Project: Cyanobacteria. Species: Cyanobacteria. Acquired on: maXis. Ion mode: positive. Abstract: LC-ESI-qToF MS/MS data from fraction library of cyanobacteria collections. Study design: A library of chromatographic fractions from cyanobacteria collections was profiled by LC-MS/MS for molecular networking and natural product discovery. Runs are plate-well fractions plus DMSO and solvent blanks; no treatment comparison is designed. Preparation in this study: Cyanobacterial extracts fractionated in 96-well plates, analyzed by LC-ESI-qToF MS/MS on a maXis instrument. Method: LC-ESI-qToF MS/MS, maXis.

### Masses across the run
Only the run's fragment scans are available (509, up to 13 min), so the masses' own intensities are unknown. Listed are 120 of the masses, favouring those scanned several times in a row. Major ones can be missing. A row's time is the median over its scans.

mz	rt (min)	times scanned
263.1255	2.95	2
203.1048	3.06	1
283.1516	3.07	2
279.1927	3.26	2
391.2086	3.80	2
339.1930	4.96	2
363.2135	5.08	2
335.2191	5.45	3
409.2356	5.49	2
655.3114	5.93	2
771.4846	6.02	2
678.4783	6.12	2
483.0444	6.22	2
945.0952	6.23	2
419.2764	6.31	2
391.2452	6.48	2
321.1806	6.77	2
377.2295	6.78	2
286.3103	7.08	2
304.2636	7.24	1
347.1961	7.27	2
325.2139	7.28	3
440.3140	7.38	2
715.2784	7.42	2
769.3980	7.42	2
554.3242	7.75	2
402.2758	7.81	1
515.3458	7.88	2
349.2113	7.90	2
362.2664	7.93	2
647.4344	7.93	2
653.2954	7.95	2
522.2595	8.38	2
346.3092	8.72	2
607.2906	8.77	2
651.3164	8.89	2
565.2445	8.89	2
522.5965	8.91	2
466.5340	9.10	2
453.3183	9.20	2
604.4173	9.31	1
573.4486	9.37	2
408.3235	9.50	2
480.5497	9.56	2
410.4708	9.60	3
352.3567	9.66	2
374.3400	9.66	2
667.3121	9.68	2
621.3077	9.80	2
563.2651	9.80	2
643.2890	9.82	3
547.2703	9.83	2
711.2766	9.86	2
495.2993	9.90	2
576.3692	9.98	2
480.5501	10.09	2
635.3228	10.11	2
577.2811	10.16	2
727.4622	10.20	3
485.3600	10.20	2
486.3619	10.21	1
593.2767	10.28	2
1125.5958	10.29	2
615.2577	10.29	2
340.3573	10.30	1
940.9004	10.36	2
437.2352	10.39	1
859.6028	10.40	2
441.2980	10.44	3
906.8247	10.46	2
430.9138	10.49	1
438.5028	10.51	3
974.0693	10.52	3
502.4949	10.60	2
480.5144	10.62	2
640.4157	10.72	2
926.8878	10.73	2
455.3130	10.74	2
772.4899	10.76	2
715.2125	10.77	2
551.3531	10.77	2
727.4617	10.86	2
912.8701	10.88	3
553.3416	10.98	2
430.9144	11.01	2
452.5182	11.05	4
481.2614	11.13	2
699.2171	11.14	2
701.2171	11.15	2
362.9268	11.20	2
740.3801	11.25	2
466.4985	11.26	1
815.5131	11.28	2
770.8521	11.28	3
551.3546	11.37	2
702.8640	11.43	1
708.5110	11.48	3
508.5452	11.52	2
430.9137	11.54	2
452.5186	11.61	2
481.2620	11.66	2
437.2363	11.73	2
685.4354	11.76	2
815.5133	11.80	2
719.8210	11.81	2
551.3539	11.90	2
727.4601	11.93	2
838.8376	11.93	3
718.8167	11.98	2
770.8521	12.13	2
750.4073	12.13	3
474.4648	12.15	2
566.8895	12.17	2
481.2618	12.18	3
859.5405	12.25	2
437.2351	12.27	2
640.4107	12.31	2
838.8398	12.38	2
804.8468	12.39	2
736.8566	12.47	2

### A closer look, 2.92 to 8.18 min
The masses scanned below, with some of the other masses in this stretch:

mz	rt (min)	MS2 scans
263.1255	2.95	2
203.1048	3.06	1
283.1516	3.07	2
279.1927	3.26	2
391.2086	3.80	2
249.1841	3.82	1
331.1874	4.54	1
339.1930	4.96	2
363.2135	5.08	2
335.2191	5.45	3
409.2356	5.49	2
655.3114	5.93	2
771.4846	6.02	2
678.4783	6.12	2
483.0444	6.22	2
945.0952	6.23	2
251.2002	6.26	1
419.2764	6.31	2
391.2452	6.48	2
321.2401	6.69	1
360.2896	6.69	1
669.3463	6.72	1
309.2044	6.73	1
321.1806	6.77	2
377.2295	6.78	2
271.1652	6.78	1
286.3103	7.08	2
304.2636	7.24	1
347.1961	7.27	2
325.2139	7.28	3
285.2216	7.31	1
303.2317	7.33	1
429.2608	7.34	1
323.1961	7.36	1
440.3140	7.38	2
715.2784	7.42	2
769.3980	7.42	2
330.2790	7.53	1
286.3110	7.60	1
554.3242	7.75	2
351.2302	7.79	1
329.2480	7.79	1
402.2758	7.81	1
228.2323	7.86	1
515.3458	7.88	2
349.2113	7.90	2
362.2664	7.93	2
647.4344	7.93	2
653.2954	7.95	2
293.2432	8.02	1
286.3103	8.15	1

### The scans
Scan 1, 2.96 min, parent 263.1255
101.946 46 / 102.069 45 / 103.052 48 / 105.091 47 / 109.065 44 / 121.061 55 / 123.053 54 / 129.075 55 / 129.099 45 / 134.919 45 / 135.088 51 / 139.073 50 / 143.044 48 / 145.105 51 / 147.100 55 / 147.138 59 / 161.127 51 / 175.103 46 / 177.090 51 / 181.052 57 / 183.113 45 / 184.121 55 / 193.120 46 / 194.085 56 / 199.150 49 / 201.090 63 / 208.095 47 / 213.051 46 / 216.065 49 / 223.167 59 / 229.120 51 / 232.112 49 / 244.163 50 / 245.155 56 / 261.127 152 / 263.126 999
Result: Ion formula probably C13H20NaO4+.

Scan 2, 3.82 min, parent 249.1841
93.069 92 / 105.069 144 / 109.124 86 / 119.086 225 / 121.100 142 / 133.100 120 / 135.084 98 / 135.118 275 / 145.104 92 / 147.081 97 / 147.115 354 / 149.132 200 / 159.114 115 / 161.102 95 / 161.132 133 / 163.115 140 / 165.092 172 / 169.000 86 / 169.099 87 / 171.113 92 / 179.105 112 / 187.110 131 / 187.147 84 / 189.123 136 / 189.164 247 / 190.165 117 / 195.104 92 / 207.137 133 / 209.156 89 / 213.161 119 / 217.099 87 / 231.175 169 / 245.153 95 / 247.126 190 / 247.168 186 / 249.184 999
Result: Likely formula C16H24O2 ([M+H]+, ion C16H25O2+).
Assigned peaks:
  93.069 C7H9+ (C9H16O2 lost)
  105.069 C8H9+ (C8H16O2 lost)
  119.086 C9H11+ (C7H14O2 lost)
  121.100 C9H13+ (C7H12O2 lost)
  133.100 C10H13+ (C6H12O2 lost)
  135.118 C10H15+ (C6H10O2 lost)
  147.081 C10H11O+ (C6H14O lost)
  147.115 C11H15+ (C5H10O2 lost)
  149.132 C11H17+ (C5H8O2 lost)
  161.132 C12H17+ (C4H8O2 lost)
  165.092 C10H13O2+ (C6H12 lost)
  169.099 C13H13+
  179.105 C11H15O2+ (C5H10 lost)
  187.110 C13H15O+
  187.147 C14H19+ (C2H6O2 lost)
  189.164 C14H21+ (C2H4O2 lost)
  207.137 C13H19O2+ (C3H6 lost)
  231.175 C16H23O+ (H2O lost)
  249.184 C16H25O2+ precursor

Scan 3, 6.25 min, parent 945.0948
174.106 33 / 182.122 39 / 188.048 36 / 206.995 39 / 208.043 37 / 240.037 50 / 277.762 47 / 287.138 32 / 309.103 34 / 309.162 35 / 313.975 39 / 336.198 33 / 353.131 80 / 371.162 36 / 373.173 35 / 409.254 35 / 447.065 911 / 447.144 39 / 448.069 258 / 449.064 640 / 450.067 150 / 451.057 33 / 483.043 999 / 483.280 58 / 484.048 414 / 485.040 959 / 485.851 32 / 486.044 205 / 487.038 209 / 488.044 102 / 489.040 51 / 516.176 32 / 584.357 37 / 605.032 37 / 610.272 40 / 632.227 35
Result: Ion formula probably C40H46Cl6N4NaO4S2+. What was isolated is the M+2 isotope of that ion.

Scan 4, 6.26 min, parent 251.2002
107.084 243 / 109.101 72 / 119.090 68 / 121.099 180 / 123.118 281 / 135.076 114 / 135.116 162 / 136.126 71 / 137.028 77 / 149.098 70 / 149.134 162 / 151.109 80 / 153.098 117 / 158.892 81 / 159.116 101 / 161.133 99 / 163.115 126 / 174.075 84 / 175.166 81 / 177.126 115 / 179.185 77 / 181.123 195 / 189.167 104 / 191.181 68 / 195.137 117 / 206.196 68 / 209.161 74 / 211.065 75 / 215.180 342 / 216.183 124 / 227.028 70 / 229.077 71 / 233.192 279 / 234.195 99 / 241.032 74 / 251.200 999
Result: Composition C16H27O2+; not identified further.
Assigned peaks:
  107.084 C8H11+ (C8H16O2 lost)
  109.101 C8H13+ (C8H14O2 lost)
  123.118 C9H15+ (C7H12O2 lost)
  135.116 C10H15+ (C6H12O2 lost)
  149.134 C11H17+ (C5H10O2 lost)
  161.133 C12H17+ (C4H10O2 lost)
  177.126 C12H17O+ (C4H10O lost)
  181.123 C11H17O2+ (C5H10 lost)
  191.181 C14H23+ (C2H4O2 lost)
  195.137 C12H19O2+ (C4H8 lost)
  215.180 C16H23+ (2 H2O lost)
  233.192 C16H25O+ (H2O lost)
  251.200 C16H27O2+ precursor

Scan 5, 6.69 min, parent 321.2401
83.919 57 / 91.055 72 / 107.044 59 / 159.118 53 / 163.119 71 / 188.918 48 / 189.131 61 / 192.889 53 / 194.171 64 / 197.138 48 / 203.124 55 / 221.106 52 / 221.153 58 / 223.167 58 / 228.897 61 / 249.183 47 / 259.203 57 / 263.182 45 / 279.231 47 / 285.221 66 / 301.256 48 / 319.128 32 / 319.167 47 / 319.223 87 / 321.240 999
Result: Ion formula probably C20H33O3+. A better scan would help confirm this.

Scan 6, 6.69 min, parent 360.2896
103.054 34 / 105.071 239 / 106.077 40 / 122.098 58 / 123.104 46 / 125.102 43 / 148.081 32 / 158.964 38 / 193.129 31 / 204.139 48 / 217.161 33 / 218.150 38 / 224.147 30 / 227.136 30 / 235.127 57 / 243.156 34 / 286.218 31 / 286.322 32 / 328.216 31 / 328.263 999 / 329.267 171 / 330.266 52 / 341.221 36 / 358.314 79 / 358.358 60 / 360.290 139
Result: [M+H]+ of C23H37NO2; a weak lead is Hermitamide A, CCCCCCCC(CC=CCCC(=O)NCCc1ccccc1)OC or something close to it.
Assigned peaks:
  105.071 C8H9+
  122.098 C8H12N+
  204.139 C13H18NO+ (C10H20O lost)
  328.263 C22H34NO+ (CH4O lost)
  360.290 C23H38NO2+ precursor

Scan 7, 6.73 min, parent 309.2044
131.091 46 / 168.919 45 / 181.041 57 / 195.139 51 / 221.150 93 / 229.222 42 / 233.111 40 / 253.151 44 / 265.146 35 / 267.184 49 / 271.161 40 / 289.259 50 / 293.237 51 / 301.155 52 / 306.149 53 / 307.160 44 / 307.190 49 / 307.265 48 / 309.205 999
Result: Ion formula probably C16H30NaO4+. A better scan would help confirm this.

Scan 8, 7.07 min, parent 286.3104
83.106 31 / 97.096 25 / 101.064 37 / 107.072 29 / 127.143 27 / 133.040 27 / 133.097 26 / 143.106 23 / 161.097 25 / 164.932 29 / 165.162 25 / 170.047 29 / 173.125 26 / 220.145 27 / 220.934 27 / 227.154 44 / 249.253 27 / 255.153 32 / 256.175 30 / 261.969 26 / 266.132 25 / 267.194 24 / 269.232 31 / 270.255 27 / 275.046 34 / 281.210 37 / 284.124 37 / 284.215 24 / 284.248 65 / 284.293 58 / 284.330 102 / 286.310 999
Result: Ion formula probably C18H40NO+. A better scan would help confirm this.

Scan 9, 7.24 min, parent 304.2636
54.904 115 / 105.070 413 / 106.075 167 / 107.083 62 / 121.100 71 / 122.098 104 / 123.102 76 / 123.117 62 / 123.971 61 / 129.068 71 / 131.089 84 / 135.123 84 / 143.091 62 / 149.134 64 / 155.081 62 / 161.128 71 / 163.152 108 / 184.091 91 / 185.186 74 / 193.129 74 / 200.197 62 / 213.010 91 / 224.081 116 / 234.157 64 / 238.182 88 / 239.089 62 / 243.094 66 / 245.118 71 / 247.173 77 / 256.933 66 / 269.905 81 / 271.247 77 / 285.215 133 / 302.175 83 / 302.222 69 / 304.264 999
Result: Ion formula probably C20H34NO+. A better scan would help confirm this.

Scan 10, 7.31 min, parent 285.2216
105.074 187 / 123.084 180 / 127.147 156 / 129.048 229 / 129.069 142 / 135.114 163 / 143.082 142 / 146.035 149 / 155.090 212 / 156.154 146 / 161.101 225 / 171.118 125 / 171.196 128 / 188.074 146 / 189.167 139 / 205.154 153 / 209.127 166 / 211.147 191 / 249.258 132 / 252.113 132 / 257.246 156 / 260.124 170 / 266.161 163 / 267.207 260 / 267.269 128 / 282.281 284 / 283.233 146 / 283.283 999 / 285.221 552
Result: Ion formula probably C20H29O+. A better scan would help confirm this. Some main peaks are unassigned, so the spectrum may be mixed.

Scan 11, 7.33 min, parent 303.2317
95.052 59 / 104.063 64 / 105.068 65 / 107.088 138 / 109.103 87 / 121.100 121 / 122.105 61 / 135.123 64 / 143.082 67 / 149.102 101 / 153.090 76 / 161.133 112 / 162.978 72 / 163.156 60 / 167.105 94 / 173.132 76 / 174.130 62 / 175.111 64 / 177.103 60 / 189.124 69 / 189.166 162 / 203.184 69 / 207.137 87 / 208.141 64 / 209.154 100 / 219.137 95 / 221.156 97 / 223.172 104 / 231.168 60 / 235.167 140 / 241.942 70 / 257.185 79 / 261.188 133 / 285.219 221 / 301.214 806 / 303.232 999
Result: Composition C20H31O2+; not identified further.

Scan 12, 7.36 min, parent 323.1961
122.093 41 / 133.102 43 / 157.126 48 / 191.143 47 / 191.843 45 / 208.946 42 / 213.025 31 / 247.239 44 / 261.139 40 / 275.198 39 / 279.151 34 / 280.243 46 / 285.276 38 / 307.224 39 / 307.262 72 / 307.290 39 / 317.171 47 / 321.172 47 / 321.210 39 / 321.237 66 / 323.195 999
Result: Ion formula probably C20H28NaO2+. This ion alone may not settle the call.

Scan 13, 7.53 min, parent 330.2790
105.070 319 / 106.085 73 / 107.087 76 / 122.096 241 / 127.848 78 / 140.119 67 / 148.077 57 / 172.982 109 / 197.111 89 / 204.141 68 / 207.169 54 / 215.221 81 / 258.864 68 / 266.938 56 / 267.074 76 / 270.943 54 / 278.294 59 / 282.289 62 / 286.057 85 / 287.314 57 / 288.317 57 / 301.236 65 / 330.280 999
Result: Ion formula probably C22H36NO+. A better scan would help confirm this.

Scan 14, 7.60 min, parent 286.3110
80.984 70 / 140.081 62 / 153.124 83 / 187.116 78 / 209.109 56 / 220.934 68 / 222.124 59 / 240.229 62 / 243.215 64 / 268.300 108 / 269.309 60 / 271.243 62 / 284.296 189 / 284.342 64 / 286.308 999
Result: Ion formula probably C18H40NO+.

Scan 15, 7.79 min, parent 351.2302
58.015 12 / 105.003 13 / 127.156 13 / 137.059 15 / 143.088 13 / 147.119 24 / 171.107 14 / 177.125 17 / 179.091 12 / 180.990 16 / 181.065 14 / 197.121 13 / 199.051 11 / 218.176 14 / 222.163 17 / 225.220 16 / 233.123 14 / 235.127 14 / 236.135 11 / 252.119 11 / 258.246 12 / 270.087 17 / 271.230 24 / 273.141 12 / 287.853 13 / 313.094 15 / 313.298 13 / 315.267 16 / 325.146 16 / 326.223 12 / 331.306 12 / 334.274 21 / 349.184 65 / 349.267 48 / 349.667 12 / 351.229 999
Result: Composition C22H32NaO2+; not identified further. This ion alone may not settle the call.

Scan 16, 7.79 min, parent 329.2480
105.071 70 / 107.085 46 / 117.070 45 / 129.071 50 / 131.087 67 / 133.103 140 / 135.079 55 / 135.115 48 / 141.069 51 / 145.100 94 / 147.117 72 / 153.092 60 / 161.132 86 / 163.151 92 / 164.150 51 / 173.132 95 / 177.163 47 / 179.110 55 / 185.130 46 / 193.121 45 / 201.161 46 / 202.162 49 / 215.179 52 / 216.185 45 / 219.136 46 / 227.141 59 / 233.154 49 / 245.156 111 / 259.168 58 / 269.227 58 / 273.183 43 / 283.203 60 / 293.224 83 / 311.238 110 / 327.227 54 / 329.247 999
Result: Composition C22H33O2+; not identified further.
Assigned peaks:
  105.071 C8H9+
  107.085 C8H11+
  117.070 C9H9+
  129.071 C10H9+
  131.087 C10H11+ (C12H22O2 lost)
  133.103 C10H13+ (C12H20O2 lost)
  135.079 C9H11O+ (C13H22O lost)
  141.069 C11H9+ (C11H24O2 lost)
  145.100 C11H13+ (C11H20O2 lost)
  147.117 C11H15+ (C11H18O2 lost)
  153.092 C9H13O2+ (C13H20 lost)
  161.132 C12H17+ (C10H16O2 lost)
  173.132 C13H17+ (C9H16O2 lost)
  177.163 C13H21+ (C9H12O2 lost)
  185.130 C14H17+ (C8H16O2 lost)
  193.121 C12H17O2+ (C10H16 lost)
  201.161 C15H21+ (C7H12O2 lost)
  215.179 C16H23+ (C6H10O2 lost)
  219.136 C14H19O2+ (C8H14 lost)
  227.141 C16H19O+ (C6H14O lost)
  233.154 C15H21O2+ (C7H12 lost)
  245.156 C16H21O2+ (C6H12 lost)
  259.168 C17H23O2+ (C5H10 lost)
  269.227 C20H29+ (C2H4O2 lost)
  273.183 C18H25O2+ (C4H8 lost)
  283.203 C20H27O+ (C2H6O lost)
  293.224 C22H29+ (2 H2O lost)
  311.238 C22H31O+ (H2O lost)
  329.247 C22H33O2+ precursor

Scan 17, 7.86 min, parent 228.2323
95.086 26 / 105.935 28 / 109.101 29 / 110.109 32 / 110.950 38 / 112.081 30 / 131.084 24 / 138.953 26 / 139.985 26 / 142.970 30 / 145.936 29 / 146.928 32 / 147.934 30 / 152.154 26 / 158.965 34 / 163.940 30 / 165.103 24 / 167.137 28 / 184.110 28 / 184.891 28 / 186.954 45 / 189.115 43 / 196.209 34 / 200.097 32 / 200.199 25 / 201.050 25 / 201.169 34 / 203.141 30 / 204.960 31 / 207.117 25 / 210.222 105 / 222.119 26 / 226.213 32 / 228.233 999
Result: Ion formula probably C14H30NO+.

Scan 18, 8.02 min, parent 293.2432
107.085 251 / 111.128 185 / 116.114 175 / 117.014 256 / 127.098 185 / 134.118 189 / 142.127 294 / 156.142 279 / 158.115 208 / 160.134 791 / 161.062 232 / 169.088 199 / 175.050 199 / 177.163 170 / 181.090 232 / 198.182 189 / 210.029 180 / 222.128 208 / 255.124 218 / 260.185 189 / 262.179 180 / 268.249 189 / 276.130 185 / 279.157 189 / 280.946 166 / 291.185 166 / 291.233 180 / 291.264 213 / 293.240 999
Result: Tentatively Edetol, CC(O)CN(CCN(CC(C)O)CC(C)O)CC(C)O (C14H32N2O4, [M+H]+). Some main peaks are unassigned, so the spectrum may be mixed.

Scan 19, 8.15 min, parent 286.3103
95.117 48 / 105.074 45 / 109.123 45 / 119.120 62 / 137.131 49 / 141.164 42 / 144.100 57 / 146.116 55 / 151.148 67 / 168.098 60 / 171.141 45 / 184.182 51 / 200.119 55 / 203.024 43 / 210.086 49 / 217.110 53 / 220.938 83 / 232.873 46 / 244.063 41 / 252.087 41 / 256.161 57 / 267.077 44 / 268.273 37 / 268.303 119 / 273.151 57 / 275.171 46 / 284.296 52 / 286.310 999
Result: Ion formula probably C18H40NO+. A better scan would help confirm this.

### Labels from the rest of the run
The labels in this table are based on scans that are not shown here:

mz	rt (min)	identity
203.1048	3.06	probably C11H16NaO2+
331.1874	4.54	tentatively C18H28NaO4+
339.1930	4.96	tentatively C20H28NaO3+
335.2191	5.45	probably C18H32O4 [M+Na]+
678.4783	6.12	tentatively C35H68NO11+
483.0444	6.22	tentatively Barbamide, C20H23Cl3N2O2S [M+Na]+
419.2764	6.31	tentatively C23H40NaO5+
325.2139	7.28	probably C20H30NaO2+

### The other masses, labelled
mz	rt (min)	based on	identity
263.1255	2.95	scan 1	tentatively C13H20NaO4+
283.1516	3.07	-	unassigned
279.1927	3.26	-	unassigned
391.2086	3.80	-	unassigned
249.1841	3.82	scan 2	probably C16H24O2 [M+H]+
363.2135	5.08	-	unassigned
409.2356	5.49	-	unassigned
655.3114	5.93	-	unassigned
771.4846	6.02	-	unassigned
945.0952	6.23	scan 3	perhaps an isotope peak of C40H46Cl6N4NaO4S2+
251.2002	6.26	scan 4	C16H27O2+
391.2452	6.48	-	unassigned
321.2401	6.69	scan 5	tentatively C20H33O3+
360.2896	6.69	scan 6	tentatively Hermitamide A or an isomer, C23H37NO2 [M+H]+
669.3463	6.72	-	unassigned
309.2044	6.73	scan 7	tentatively C16H30NaO4+
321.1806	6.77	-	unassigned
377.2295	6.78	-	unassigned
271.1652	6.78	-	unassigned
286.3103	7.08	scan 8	tentatively C18H40NO+
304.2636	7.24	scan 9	tentatively C20H34NO+
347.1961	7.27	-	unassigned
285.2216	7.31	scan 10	tentatively C20H29O+ (the spectrum may be mixed)
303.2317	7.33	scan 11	probably C20H31O2+
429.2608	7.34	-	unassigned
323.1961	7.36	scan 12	tentatively C20H28NaO2+
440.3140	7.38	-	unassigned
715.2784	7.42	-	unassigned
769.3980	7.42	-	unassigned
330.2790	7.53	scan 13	tentatively C22H36NO+
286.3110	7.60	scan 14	tentatively C18H40NO+
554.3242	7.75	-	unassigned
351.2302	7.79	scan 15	probably C22H32NaO2+
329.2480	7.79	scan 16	C22H33O2+
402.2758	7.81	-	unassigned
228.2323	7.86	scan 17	tentatively C14H30NO+
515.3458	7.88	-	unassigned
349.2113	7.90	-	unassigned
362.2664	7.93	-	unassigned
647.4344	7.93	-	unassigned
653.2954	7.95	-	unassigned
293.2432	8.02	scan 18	tentatively Edetol, C14H32N2O4 [M+H]+ (the spectrum may be mixed), usually a lab contaminant
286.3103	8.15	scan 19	tentatively C18H40NO+